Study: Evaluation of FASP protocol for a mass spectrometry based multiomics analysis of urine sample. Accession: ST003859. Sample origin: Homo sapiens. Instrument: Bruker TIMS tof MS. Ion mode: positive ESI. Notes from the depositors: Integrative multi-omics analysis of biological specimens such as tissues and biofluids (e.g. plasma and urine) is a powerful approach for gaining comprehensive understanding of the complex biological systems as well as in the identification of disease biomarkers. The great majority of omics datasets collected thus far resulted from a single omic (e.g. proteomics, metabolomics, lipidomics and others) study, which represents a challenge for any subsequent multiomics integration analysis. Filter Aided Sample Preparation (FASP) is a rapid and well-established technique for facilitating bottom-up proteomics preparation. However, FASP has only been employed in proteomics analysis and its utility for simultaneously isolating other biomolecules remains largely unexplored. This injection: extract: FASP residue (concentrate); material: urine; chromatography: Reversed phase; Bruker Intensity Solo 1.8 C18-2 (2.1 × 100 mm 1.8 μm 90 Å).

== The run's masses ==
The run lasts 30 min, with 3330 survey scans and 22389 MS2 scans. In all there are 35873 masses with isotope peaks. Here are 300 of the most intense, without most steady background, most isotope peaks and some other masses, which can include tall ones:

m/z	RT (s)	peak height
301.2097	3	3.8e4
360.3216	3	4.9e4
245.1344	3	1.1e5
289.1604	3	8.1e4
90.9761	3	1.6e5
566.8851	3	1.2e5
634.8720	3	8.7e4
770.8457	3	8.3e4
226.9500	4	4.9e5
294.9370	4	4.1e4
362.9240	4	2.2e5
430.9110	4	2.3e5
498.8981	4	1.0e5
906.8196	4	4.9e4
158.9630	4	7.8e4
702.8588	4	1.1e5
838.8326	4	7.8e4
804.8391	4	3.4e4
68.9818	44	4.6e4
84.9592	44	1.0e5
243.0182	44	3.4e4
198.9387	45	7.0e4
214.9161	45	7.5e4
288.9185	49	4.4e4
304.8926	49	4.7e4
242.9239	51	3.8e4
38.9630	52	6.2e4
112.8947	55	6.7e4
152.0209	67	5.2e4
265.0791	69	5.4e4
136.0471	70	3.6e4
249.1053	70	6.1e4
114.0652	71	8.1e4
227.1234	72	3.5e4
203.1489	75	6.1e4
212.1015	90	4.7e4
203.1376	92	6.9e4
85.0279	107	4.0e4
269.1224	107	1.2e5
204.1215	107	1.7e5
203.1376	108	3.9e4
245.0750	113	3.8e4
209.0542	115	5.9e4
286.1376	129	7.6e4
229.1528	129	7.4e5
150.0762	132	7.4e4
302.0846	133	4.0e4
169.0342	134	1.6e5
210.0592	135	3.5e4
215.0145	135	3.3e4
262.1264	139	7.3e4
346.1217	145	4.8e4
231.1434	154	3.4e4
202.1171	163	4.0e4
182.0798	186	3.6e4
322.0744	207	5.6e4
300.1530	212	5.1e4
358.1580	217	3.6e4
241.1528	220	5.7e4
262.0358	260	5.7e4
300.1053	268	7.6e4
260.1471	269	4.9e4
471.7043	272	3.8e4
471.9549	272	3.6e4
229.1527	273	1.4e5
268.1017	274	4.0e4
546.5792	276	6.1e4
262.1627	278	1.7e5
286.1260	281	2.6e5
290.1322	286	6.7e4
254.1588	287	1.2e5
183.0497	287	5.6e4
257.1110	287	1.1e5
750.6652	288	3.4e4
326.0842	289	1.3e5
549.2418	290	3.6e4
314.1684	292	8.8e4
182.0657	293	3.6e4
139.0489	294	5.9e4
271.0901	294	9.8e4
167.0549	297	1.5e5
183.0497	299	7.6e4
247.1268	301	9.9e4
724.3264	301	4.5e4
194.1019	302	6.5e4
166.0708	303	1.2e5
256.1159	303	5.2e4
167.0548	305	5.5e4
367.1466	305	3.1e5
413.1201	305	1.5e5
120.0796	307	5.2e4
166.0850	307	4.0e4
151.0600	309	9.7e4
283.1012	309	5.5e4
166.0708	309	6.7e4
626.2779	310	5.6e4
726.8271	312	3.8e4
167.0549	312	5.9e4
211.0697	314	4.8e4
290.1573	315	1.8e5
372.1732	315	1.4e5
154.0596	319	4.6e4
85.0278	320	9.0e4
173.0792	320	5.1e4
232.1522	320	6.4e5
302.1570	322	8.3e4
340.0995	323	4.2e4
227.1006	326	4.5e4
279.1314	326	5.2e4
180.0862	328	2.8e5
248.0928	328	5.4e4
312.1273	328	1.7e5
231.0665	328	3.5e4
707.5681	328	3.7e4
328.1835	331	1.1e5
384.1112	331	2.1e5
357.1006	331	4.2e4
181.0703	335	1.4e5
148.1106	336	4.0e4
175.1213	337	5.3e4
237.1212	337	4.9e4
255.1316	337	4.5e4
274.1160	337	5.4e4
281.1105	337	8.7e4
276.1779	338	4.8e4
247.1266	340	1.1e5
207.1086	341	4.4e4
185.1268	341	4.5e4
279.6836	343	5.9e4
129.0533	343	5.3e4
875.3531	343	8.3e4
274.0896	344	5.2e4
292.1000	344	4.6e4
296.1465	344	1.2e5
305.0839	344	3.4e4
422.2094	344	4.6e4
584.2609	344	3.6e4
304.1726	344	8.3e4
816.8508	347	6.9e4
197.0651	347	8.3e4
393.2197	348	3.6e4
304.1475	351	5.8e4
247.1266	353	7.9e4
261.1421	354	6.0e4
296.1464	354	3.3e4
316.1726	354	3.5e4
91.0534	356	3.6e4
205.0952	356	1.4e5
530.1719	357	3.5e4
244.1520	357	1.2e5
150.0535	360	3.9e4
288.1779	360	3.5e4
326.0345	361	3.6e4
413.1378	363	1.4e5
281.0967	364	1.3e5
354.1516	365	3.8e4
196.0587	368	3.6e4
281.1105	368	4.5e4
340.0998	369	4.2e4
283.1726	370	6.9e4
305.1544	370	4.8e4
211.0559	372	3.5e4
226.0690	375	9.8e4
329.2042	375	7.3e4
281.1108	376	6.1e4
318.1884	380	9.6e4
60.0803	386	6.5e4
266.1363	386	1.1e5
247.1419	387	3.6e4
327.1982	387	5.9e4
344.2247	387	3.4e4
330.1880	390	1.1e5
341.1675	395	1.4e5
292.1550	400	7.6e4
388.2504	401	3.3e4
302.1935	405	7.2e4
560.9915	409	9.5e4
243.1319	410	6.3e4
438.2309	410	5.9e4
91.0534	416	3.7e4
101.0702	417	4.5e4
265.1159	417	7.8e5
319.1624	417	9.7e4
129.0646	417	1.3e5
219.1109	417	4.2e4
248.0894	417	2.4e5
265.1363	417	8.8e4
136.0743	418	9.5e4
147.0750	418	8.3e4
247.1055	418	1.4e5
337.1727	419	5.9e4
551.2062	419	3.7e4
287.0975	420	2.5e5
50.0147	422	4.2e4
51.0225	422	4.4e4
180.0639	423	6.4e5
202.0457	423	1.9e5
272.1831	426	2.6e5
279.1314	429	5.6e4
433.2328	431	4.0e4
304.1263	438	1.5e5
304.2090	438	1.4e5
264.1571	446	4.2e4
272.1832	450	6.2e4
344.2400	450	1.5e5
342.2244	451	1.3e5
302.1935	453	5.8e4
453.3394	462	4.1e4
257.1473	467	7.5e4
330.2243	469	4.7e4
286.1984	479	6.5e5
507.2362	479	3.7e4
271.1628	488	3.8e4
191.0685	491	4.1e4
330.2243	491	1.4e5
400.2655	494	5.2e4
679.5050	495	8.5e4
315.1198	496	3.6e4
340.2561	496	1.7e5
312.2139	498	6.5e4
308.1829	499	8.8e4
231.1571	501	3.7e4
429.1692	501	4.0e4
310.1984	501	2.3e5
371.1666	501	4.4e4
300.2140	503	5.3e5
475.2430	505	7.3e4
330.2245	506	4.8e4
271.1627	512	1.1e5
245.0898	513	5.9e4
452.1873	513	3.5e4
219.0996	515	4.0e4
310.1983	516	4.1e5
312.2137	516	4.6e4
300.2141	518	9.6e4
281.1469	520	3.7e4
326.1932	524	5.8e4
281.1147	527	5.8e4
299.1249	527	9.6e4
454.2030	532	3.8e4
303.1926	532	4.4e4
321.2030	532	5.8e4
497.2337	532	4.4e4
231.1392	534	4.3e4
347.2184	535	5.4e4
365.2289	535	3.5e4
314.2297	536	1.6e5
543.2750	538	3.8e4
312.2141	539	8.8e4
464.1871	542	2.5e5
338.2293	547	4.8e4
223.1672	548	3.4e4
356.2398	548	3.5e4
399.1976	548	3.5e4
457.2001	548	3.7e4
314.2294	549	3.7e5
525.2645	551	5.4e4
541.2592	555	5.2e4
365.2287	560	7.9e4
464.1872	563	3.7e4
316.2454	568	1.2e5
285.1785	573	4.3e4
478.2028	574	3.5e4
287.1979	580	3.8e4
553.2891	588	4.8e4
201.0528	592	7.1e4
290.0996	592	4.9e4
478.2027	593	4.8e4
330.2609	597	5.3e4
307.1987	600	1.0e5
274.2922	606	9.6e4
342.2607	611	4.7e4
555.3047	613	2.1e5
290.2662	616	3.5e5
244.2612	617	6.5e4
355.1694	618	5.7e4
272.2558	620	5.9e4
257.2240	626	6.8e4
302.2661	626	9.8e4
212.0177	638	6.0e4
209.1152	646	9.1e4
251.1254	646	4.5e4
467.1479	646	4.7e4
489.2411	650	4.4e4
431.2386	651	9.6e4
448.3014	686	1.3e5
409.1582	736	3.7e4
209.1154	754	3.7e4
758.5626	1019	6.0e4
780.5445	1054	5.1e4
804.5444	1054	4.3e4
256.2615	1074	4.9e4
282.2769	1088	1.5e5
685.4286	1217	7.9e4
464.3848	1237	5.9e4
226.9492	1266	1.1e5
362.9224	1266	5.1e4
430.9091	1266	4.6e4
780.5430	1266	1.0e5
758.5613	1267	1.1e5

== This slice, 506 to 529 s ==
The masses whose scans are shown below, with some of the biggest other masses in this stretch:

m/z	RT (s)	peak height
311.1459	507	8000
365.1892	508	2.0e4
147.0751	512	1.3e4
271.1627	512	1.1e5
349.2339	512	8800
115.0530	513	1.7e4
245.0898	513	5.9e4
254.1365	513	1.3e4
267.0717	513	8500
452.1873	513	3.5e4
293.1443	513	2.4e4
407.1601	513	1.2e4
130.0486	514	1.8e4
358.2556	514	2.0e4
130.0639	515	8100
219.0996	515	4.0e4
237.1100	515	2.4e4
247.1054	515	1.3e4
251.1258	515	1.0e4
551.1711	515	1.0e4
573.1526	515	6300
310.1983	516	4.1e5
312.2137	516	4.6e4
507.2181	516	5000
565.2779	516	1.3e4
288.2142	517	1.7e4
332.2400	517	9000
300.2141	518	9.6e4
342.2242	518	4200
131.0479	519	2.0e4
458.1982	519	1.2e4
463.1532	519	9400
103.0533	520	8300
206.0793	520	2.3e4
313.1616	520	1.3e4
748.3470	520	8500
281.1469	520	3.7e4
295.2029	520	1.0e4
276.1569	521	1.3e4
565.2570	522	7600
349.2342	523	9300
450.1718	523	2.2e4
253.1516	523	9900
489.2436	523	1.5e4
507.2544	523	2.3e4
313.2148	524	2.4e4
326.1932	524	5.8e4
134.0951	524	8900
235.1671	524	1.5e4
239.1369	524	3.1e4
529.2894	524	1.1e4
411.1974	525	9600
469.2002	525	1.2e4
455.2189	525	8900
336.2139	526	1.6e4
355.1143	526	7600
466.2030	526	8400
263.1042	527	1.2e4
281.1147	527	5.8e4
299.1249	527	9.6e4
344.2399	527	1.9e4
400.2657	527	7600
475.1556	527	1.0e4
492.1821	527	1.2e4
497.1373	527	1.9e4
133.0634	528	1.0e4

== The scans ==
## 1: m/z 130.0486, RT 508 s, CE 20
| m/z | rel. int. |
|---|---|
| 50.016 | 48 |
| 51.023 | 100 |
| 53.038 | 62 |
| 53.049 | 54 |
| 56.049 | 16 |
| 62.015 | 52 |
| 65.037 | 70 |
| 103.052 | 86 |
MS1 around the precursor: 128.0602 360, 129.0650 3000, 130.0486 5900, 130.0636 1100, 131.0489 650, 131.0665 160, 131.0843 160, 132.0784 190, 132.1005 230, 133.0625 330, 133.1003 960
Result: The ion is C5H8NO3+.

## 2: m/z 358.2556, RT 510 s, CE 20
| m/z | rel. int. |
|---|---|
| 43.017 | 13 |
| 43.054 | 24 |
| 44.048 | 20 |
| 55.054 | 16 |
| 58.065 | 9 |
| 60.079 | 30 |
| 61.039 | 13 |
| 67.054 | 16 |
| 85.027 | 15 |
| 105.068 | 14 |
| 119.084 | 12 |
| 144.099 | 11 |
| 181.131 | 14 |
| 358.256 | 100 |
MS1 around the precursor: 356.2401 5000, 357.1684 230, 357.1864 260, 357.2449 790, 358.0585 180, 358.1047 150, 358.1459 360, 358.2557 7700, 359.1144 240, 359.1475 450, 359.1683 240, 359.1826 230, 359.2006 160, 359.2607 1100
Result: CAR 12:1;O, C19H35NO5, [M+H]+; acylcarnitine by its class-specific fragments. The places of the oxygens and of any double bond are not determined.
Assigned peaks:
  43.017: C2H3O+
  43.054: C3H7+
  44.048: C2H6N+
  55.054: C4H7+
  58.065: C3H8N+
  67.054: C5H7+
  85.027: C4H5O2+
  358.256: C19H36NO5+ (precursor)

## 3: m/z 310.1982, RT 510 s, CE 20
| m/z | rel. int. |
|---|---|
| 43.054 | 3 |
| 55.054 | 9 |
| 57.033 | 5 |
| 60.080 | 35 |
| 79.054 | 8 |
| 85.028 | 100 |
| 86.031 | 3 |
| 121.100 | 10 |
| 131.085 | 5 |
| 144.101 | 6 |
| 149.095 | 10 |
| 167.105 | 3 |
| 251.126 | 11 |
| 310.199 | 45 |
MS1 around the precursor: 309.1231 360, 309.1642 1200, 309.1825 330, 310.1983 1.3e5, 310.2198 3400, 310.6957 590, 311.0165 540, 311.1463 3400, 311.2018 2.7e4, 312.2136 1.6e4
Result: [M+H]+ of CAR 10:3, C17H27NO4 (rule-based lipid annotation).
Assigned peaks:
  55.054: C4H7+
  57.033: C3H5O+
  60.080: C3H10N+
  79.054: C6H7+
  85.028: C4H5O2+
  121.100: C9H13+
  131.085: C10H11+
  144.101: C7H14NO2+
  149.095: C10H13O+
  251.126: C14H19O4+
  310.199: C17H28NO4+ (precursor)

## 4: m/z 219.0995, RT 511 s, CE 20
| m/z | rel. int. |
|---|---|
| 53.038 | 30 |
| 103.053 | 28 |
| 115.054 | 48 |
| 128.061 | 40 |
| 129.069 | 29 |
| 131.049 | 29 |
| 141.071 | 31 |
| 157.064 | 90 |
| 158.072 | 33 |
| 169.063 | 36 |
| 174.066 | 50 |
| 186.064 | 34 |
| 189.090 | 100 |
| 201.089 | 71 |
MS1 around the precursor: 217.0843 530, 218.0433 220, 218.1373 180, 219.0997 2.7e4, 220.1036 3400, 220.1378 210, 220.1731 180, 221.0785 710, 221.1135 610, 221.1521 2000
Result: The ion is C13H15O3+. Estimated probability 0.99.
Assigned peaks:
  53.038: C4H5+
  103.053: C8H7+
  115.054: C9H7+
  128.061: C10H8+•
  129.069: C10H9+
  131.049: C9H7O+
  157.064: C11H9O+
  158.072: C11H10O+•
  169.063: C12H9O+
  174.066: C11H10O2+•
  189.090: C12H13O2+
  201.089: C13H13O2+

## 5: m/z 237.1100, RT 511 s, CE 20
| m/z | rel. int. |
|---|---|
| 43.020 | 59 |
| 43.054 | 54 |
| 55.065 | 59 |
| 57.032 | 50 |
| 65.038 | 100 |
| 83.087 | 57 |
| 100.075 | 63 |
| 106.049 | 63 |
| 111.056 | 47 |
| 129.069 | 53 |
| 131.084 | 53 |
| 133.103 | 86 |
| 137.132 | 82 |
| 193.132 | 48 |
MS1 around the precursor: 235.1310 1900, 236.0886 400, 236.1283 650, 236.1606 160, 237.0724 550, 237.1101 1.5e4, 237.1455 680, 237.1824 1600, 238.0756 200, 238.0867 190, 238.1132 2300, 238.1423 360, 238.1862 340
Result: Small ions: 129.069 C10H9+, 100.075 C5H10NO+, 65.038 C5H5+, 43.054 C3H7+. No confident formula. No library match.

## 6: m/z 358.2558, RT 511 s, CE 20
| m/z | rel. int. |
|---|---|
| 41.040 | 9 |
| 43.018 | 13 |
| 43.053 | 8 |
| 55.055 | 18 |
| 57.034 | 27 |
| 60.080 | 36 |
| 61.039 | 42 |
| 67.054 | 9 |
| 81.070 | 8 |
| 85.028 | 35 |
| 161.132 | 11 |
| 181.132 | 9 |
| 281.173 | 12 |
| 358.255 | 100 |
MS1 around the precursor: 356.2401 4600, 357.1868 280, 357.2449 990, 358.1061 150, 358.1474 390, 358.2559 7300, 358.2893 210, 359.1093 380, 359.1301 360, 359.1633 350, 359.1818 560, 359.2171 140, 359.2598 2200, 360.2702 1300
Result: Fragments are those of a acylcarnitine. Mass fits CAR 12:1;O, C19H35NO5, as [M+H]+.
Assigned peaks:
  43.018: C2H3O+
  43.053: C3H7+
  55.055: C4H7+
  57.034: C3H5O+
  60.080: C3H10N+
  67.054: C5H7+
  81.070: C6H9+
  85.028: C4H5O2+
  161.132: C12H17+
  281.173: C16H25O4+
  358.255: C19H36NO5+ (precursor)

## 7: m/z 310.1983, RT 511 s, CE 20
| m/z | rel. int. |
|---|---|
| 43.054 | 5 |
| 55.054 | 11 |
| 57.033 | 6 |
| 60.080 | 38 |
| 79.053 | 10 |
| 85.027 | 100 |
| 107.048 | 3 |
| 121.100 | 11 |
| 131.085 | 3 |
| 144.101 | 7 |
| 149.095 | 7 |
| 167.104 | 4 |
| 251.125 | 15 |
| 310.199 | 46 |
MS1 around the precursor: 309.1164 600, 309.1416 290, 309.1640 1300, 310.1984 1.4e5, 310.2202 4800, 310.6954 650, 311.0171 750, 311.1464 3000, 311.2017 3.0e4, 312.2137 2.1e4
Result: acylcarnitine; CAR 10:3; C17H27NO4; [M+H]+.
Assigned peaks:
  43.054: C3H7+
  55.054: C4H7+
  57.033: C3H5O+
  60.080: C3H10N+
  79.053: C6H7+
  85.027: C4H5O2+
  121.100: C9H13+
  144.101: C7H14NO2+
  149.095: C10H13O+
  310.199: C17H28NO4+ (precursor)

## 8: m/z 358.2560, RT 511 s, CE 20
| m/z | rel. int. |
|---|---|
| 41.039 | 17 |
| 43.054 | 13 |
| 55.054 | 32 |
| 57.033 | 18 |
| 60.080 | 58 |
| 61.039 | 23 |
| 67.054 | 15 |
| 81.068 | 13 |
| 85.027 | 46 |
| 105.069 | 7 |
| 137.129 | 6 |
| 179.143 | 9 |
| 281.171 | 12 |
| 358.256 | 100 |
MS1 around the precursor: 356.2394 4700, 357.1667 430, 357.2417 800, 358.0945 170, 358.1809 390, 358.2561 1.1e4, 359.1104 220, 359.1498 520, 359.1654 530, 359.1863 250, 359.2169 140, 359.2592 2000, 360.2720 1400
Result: CAR 12:1;O, C19H35NO5, [M+H]+; acylcarnitine by its class-specific fragments.
Assigned peaks:
  41.039: C3H5+
  43.054: C3H7+
  55.054: C4H7+
  57.033: C3H5O+
  60.080: C3H10N+
  67.054: C5H7+
  85.027: C4H5O2+
  105.069: C8H9+
  179.143: C12H19O+
  358.256: C19H36NO5+ (precursor)

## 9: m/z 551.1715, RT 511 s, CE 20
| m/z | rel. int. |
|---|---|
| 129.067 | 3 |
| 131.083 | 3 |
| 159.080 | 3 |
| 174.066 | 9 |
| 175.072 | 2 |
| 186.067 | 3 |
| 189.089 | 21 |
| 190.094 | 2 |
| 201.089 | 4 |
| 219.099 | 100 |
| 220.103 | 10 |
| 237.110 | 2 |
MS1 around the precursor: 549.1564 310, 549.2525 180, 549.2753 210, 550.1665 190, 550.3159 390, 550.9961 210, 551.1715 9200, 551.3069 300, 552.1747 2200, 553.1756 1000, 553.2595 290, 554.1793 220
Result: No confident formula. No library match.

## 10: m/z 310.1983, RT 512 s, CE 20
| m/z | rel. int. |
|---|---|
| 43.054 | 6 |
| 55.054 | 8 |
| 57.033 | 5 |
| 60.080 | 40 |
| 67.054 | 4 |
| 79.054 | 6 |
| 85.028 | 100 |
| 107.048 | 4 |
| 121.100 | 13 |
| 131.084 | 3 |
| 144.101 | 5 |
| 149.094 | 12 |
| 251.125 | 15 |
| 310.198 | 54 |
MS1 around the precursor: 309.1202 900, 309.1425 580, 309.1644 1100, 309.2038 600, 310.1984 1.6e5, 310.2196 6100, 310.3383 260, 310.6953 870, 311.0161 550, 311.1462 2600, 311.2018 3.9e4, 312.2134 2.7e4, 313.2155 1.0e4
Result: acylcarnitine; CAR 10:3; C17H27NO4; [M+H]+.
Assigned peaks:
  43.054: C3H7+
  55.054: C4H7+
  57.033: C3H5O+
  60.080: C3H10N+
  67.054: C5H7+
  79.054: C6H7+
  85.028: C4H5O2+
  121.100: C9H13+
  144.101: C7H14NO2+
  149.094: C10H13O+
  310.198: C17H28NO4+ (precursor)

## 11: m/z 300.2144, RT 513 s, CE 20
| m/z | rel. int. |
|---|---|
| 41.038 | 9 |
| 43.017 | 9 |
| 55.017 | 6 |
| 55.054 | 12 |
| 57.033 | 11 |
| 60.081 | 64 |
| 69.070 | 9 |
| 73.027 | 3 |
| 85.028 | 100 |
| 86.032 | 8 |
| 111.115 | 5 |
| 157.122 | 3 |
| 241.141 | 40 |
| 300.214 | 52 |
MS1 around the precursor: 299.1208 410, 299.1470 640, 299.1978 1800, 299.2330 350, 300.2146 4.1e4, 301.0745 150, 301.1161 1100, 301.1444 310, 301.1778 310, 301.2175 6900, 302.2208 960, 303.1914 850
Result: Lipid: CAR 9:1 (C16H29NO4, [M+H]+).
Assigned peaks:
  41.038: C3H5+
  43.017: C2H3O+
  55.017: C3H3O+
  55.054: C4H7+
  57.033: C3H5O+
  60.081: C3H10N+
  69.070: C5H9+
  85.028: C4H5O2+
  111.115: C8H15+
  241.141: C13H21O4+
  300.214: C16H30NO4+ (precursor)

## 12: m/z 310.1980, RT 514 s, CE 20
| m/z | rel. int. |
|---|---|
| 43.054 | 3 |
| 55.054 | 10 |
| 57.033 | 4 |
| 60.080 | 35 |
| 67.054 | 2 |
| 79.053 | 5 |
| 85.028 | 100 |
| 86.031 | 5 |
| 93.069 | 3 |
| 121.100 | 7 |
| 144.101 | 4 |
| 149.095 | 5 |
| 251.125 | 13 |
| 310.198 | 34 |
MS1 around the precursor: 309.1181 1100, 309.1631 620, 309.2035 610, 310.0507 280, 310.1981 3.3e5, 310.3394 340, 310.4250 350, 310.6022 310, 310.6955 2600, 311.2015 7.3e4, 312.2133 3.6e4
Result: Level 3: CAR 10:3 | C17H27NO4 | [M+H]+.
Assigned peaks:
  55.054: C4H7+
  57.033: C3H5O+
  60.080: C3H10N+
  79.053: C6H7+
  85.028: C4H5O2+
  121.100: C9H13+
  144.101: C7H14NO2+
  149.095: C10H13O+
  310.198: C17H28NO4+ (precursor)

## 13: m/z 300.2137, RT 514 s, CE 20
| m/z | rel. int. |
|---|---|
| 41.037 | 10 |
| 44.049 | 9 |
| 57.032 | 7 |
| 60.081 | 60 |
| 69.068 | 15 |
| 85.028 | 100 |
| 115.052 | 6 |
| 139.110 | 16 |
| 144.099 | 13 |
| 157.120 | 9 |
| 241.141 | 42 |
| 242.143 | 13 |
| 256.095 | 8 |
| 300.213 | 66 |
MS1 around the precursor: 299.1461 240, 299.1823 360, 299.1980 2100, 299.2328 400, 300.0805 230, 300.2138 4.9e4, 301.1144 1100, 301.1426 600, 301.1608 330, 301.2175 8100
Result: acylcarnitine; CAR 9:1; C16H29NO4; [M+H]+.
Assigned peaks:
  41.037: C3H5+
  44.049: C2H6N+
  57.032: C3H5O+
  60.081: C3H10N+
  85.028: C4H5O2+
  139.110: C9H15O+
  241.141: C13H21O4+
  300.213: C16H30NO4+ (precursor)

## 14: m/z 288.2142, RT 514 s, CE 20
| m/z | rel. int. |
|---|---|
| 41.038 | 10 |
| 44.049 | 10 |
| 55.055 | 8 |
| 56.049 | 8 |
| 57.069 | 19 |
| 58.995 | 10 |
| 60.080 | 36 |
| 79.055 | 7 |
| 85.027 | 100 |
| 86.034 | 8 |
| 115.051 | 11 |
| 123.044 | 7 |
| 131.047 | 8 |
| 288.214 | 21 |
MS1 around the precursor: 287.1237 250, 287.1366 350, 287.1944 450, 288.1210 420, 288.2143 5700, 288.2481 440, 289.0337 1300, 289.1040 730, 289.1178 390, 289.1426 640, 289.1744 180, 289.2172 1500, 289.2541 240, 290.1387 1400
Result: The ion is C15H30NO4+. Estimated probability 0.99.
Assigned peaks:
  41.038: C3H5+
  44.049: C2H6N+
  56.049: C3H6N+
  57.069: C4H9+
  60.080: C3H10N+
  85.027: C4H5O2+
  123.044: C7H7O2+
  131.047: C9H7O+
  288.214: C15H30NO4+ (precursor)

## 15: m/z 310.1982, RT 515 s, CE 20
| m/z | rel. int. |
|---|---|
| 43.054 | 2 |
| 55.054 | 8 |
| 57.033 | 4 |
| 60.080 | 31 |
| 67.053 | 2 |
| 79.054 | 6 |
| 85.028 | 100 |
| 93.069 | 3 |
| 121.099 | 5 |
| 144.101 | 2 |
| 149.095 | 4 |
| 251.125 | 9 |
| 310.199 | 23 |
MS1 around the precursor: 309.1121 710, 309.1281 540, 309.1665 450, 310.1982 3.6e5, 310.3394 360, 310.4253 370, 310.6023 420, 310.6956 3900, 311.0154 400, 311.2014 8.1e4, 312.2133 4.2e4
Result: [M+H]+ of CAR 10:3, C17H27NO4 (rule-based lipid annotation).
Assigned peaks:
  55.054: C4H7+
  57.033: C3H5O+
  60.080: C3H10N+
  79.054: C6H7+
  85.028: C4H5O2+
  121.099: C9H13+
  149.095: C10H13O+
  251.125: C14H19O4+
  310.199: C17H28NO4+ (precursor)

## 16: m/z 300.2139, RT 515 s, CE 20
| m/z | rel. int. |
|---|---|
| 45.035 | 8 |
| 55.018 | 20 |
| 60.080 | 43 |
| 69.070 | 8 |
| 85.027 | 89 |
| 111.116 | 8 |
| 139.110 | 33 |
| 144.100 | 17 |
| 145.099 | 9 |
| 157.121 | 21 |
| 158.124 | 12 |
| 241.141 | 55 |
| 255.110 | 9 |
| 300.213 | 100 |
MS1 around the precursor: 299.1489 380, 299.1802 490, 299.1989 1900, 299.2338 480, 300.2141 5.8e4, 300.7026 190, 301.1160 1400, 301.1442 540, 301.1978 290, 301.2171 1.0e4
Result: acylcarnitine; CAR 9:1; C16H29NO4; [M+H]+.
Assigned peaks:
  55.018: C3H3O+
  60.080: C3H10N+
  69.070: C5H9+
  85.027: C4H5O2+
  111.116: C8H15+
  139.110: C9H15O+
  157.121: C9H17O2+
  241.141: C13H21O4+
  300.213: C16H30NO4+ (precursor)

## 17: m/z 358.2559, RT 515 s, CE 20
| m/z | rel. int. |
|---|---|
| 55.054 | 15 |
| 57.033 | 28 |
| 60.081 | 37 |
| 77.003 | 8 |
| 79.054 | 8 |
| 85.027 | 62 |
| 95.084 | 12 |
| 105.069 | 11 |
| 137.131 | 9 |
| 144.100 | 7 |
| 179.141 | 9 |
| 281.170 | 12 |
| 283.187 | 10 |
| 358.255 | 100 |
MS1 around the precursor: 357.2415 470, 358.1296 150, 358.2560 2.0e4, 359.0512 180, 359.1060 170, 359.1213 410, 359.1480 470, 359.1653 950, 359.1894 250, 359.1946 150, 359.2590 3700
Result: Fragments are those of a acylcarnitine. Mass fits CAR 12:1;O, C19H35NO5, as [M+H]+.
Assigned peaks:
  55.054: C4H7+
  57.033: C3H5O+
  60.081: C3H10N+
  79.054: C6H7+
  85.027: C4H5O2+
  95.084: C7H11+
  105.069: C8H9+
  137.131: C10H17+
  179.141: C12H19O+
  358.255: C19H36NO5+ (precursor)

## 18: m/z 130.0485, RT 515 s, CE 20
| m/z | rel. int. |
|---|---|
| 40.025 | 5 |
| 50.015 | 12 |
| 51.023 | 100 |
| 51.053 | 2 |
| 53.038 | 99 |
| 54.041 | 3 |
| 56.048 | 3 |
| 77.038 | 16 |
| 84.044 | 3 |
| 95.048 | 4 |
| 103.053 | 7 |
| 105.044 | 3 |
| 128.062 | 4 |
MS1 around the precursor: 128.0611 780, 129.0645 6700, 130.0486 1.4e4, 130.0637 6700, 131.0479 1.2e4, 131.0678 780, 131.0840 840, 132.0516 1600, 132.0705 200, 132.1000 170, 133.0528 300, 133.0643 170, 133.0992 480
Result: The ion is C5H8NO3+. Estimated probability 1.00. Class: Carboxylic acids and derivatives. May be an in-source fragment.
Assigned peaks:
  50.015: C4H2+•
  51.023: C4H3+
  53.038: C4H5+

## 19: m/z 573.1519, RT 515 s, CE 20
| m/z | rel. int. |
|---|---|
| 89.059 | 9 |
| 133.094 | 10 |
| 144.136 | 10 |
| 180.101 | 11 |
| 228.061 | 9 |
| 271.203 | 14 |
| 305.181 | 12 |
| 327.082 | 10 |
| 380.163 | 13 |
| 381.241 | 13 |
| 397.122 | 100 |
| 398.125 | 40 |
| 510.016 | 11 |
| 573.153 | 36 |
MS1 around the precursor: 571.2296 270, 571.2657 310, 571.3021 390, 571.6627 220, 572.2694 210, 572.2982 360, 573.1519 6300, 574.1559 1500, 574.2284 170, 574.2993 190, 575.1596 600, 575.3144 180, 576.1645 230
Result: Precursor loses C6H8O6 to 397.122. Small ions: 89.059 C4H9O2+. No confident formula. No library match.

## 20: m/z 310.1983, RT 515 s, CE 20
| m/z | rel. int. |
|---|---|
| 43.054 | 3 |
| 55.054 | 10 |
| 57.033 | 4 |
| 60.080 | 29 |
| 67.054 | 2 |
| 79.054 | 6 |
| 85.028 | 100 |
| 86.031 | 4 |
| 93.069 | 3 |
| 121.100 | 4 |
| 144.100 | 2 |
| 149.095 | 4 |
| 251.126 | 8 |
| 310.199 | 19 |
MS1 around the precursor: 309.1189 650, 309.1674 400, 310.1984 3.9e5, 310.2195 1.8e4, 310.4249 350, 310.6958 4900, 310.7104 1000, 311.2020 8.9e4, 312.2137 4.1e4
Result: acylcarnitine; CAR 10:3; C17H27NO4; [M+H]+.
Assigned peaks:
  55.054: C4H7+
  57.033: C3H5O+
  60.080: C3H10N+
  79.054: C6H7+
  85.028: C4H5O2+
  121.100: C9H13+
  251.126: C14H19O4+
  310.199: C17H28NO4+ (precursor)

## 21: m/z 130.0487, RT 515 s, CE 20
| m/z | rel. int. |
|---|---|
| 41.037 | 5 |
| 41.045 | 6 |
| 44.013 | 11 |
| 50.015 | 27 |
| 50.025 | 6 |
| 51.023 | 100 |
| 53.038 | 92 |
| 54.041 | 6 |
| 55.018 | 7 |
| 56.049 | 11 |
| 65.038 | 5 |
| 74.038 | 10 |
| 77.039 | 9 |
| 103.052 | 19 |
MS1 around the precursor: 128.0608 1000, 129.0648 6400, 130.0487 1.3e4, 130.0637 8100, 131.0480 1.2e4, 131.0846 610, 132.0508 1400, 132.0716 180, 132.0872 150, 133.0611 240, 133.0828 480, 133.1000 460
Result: The ion is C5H8NO3+. Estimated probability 1.00. Class: Carboxylic acids and derivatives. May be an in-source fragment.
Assigned peaks:
  44.013: CH2NO+
  50.015: C4H2+•
  51.023: C4H3+
  53.038: C4H5+
  55.018: C3H3O+
  56.049: C3H6N+

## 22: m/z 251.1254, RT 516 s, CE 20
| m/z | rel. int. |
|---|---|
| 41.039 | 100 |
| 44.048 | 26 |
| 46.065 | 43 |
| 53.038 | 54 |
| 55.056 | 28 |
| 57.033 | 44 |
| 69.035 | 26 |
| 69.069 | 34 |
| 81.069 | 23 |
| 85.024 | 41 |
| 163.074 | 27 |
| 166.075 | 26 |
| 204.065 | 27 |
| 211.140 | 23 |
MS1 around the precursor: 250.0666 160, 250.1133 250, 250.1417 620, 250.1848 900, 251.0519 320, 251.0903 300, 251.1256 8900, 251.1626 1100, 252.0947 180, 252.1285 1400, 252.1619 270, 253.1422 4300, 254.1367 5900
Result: Elutes with scan 3, which has this ion among its fragments, so it may be a piece formed before the scan. From this scan alone: The ion is C14H19O4+. Estimated probability 0.98.
Assigned peaks:
  41.039: C3H5+
  53.038: C4H5+
  57.033: C3H5O+
  69.069: C5H9+
  81.069: C6H9+
  163.074: C10H11O2+

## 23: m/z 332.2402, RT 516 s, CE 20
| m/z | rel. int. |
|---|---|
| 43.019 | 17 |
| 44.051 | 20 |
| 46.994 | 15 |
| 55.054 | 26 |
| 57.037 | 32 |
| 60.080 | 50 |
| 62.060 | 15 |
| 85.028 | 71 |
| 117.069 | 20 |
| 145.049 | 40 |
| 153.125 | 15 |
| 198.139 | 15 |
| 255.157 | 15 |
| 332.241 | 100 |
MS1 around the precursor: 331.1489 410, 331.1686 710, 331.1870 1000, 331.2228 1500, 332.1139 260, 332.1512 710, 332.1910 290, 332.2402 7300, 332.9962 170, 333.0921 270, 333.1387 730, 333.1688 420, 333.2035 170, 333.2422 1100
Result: [M+H]+ of CAR 10:0;O, C17H33NO5 (rule-based lipid annotation). Only the carbons, unsaturation and extra oxygens of the chain are known.
Assigned peaks:
  55.054: C4H7+
  60.080: C3H10N+
  62.060: C2H8NO+
  85.028: C4H5O2+
  117.069: C9H9+
  145.049: C6H9O4+
  198.139: C15H18+•
  255.157: C14H23O4+
  332.241: C17H34NO5+ (precursor)

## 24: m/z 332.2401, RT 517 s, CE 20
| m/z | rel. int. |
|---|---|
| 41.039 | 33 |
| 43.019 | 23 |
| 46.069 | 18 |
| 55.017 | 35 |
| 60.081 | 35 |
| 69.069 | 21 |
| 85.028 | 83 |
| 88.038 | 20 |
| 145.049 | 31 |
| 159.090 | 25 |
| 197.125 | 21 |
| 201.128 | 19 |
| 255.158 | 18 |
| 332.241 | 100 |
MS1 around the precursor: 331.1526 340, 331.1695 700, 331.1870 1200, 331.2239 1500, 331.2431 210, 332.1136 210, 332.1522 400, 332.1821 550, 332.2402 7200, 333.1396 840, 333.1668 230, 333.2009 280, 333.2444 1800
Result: Lipid: CAR 10:0;O (C17H33NO5, [M+H]+).
Assigned peaks:
  41.039: C3H5+
  55.017: C3H3O+
  60.081: C3H10N+
  69.069: C5H9+
  85.028: C4H5O2+
  88.038: C3H6NO2+
  145.049: C6H9O4+
  255.158: C14H23O4+
  332.241: C17H34NO5+ (precursor)

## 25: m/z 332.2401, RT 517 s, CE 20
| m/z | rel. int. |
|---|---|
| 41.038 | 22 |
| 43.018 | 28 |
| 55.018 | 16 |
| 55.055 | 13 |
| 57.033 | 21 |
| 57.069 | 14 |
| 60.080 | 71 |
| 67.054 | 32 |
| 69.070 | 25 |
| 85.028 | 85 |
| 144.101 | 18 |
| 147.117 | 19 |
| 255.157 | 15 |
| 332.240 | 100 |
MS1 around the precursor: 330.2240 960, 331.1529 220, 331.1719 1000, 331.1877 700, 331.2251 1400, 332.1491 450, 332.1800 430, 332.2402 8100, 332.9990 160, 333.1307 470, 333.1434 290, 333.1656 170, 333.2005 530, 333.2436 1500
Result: [M+H]+ of CAR 10:0;O, C17H33NO5 (rule-based lipid annotation).
Assigned peaks:
  41.038: C3H5+
  43.018: C2H3O+
  55.055: C4H7+
  57.033: C3H5O+
  57.069: C4H9+
  60.080: C3H10N+
  67.054: C5H7+
  69.070: C5H9+
  85.028: C4H5O2+
  144.101: C7H14NO2+
  255.157: C14H23O4+
  332.240: C17H34NO5+ (precursor)

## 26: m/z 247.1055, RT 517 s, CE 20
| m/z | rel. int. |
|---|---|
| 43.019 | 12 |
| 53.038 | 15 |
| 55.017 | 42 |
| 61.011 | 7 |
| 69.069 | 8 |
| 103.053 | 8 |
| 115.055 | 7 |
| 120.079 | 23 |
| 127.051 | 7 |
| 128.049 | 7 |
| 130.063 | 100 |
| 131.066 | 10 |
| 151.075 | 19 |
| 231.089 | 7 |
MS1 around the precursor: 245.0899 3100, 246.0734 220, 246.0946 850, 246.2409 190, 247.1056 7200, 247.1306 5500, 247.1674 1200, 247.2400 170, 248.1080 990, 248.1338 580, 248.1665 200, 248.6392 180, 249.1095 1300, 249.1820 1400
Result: The ion is C13H15N2O3+. Estimated probability 0.97.
Possible structures for C13H14N2O3 [M+H]+ (probability):
  Indole-3-acetyl-L-alanine, CC(NC(=O)Cc1c[nH]c2ccccc12)C(=O)O 0.11
  4-(1H-indol-3-ylmethylamino)-4-oxobutanoic acid, O=C(O)CCC(=O)NCc1c[nH]c2ccccc12 0.06
  other 0.83
Assigned peaks:
  53.038: C4H5+
  55.017: C3H3O+
  69.069: C5H9+
  103.053: C8H7+
  128.049: C9H6N+
  130.063: C9H8N+
  151.075: C9H11O2+

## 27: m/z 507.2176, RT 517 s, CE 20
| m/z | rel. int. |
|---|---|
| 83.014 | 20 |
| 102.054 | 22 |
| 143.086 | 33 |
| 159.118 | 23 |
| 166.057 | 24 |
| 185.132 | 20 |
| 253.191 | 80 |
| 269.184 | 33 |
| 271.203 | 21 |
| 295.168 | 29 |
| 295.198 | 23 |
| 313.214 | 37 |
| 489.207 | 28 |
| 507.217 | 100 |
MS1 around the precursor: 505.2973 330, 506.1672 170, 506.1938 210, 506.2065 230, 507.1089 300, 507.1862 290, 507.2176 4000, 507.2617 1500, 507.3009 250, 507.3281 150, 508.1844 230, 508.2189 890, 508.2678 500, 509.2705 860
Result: Small ions: 102.054 C4H8NO2+. No confident formula. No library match.

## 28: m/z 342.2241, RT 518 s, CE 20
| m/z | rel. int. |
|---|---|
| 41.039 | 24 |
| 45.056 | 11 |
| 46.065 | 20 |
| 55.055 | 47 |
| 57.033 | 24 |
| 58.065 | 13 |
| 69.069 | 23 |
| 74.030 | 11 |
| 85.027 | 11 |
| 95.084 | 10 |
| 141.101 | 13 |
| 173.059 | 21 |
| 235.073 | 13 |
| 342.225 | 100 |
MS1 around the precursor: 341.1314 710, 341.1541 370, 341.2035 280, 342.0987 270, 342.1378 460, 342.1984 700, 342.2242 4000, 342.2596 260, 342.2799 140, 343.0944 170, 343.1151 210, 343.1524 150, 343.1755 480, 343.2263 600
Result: Small ions: 141.101 C7H13N2O+, 69.069 C5H9+, 58.065 C3H8N+, 57.033 C3H5O+, 46.065 C2H8N+, 41.039 C3H5+. No confident formula. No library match.

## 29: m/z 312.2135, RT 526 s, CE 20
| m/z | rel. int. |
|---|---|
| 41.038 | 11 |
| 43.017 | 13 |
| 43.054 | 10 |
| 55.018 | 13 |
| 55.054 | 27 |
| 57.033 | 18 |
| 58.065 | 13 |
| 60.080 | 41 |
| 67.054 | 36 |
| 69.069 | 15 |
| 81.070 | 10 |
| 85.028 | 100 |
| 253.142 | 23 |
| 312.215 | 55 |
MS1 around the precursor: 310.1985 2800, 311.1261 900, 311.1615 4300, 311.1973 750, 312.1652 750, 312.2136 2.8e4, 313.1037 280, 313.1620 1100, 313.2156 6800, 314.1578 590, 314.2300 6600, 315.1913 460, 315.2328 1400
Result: [M+H]+ of CAR 10:2, C17H29NO4 (rule-based lipid annotation).
Assigned peaks:
  41.038: C3H5+
  43.017: C2H3O+
  43.054: C3H7+
  55.018: C3H3O+
  55.054: C4H7+
  57.033: C3H5O+
  58.065: C3H8N+
  60.080: C3H10N+
  67.054: C5H7+
  69.069: C5H9+
  85.028: C4H5O2+
  253.142: C14H21O4+
  312.215: C17H30NO4+ (precursor)

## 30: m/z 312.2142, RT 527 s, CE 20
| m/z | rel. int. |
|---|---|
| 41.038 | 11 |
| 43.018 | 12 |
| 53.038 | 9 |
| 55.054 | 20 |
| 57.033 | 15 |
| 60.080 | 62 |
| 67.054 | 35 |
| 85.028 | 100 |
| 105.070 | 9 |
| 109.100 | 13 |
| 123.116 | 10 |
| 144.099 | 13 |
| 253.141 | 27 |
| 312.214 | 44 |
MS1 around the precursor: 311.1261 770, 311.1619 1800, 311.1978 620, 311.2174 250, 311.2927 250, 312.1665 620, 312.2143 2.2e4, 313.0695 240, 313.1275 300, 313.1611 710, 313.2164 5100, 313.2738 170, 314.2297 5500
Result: [M+H]+ of CAR 10:2, C17H29NO4 (rule-based lipid annotation). Double-bond position and branching are not determined.
Assigned peaks:
  41.038: C3H5+
  43.018: C2H3O+
  53.038: C4H5+
  55.054: C4H7+
  57.033: C3H5O+
  60.080: C3H10N+
  67.054: C5H7+
  85.028: C4H5O2+
  105.070: C8H9+
  109.100: C8H13+
  123.116: C9H15+
  253.141: C14H21O4+
  312.214: C17H30NO4+ (precursor)

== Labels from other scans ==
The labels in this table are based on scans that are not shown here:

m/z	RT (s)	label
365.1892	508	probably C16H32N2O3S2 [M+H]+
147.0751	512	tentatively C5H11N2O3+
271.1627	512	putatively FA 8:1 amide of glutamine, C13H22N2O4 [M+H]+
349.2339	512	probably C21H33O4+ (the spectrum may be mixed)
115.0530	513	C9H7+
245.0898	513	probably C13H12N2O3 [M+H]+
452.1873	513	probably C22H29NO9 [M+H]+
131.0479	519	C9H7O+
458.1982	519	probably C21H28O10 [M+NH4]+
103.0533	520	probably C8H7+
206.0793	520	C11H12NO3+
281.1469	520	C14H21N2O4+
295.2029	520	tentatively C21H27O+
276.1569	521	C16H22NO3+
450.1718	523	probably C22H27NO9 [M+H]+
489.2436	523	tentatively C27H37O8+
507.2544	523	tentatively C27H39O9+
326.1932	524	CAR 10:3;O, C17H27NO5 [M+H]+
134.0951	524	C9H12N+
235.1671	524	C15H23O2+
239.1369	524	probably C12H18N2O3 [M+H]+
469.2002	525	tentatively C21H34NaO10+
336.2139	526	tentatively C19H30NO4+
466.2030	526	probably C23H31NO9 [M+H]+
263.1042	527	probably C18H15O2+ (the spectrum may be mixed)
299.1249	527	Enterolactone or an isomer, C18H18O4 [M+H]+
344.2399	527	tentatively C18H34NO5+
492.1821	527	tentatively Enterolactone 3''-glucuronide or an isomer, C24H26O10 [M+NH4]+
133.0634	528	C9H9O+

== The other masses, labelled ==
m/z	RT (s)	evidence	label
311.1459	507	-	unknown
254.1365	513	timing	probably [M+H-NH3]+ of the molecule that gives 271.1627 (putatively FA 8:1 amide of glutamine)
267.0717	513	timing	probably [M+Na]+ of the molecule that gives 245.0898 (C13H12N2O3)
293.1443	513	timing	probably [M+Na]+ of the molecule that gives 271.1627 (putatively FA 8:1 amide of glutamine)
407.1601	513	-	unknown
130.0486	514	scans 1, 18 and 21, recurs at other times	probably C5H8NO3+ (perhaps background, or a peak's tail)
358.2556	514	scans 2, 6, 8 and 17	CAR 12:1;O, C19H35NO5 [M+H]+
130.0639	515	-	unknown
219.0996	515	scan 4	C13H15O3+
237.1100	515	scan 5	unknown
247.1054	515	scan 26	C13H15N2O3+
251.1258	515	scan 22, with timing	C14H19O4+, probably an in-source fragment of the molecule that gives 310.1983 (CAR 10:3)
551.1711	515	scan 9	unknown
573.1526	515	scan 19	unknown
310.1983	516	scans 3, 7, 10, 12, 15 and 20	CAR 10:3, C17H27NO4 [M+H]+
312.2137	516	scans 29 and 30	CAR 10:2, C17H29NO4 [M+H]+
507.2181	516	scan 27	unknown
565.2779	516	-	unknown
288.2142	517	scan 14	C15H30NO4+
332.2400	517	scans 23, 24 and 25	CAR 10:0;O, C17H33NO5 [M+H]+
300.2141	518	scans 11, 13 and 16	CAR 9:1, C16H29NO4 [M+H]+
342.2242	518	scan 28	unknown
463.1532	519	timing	probably [M+Na]+ of the molecule that gives 458.1982 (C21H28O10)
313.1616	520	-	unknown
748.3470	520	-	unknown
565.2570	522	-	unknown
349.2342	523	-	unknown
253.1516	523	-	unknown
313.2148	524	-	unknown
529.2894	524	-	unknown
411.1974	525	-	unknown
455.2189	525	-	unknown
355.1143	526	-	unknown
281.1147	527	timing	probably [M+H-H2O]+ of the molecule that gives 299.1249 (Enterolactone or an isomer)
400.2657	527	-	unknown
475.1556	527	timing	probably [M+H]+ of the molecule that gives 492.1821 (tentatively Enterolactone 3''-glucuronide or an isomer)
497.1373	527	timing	probably [M+Na]+ of the molecule that gives 492.1821 (tentatively Enterolactone 3''-glucuronide or an isomer)

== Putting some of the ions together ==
- At 512 s, 3 masses probably come from one molecule, putatively FA 8:1 amide of glutamine (C13H22N2O4): 271.1627 [M+H]+, 293.1443 [M+Na]+ and 254.1365 [M+H-NH3]+.
- At 513 s, 2 masses probably come from one molecule, C13H12N2O3: 245.0898 [M+H]+ and 267.0717 [M+Na]+.
- At 516 s, 2 masses probably come from one molecule, CAR 10:3 (C17H27NO4): 310.1983 [M+H]+ and 251.1258 fragment.
- At 519 s, 2 masses probably come from one molecule, C21H28O10: 458.1982 [M+NH4]+ and 463.1532 [M+Na]+.
- At 527 s, 2 masses probably come from one molecule, Enterolactone or an isomer (C18H18O4): 299.1249 [M+H]+ and 281.1147 [M+H-H2O]+.
- At 527 s, 3 masses probably come from one molecule, tentatively Enterolactone 3''-glucuronide or an isomer (C24H26O10): 492.1821 [M+NH4]+, 475.1556 [M+H]+ and 497.1373 [M+Na]+.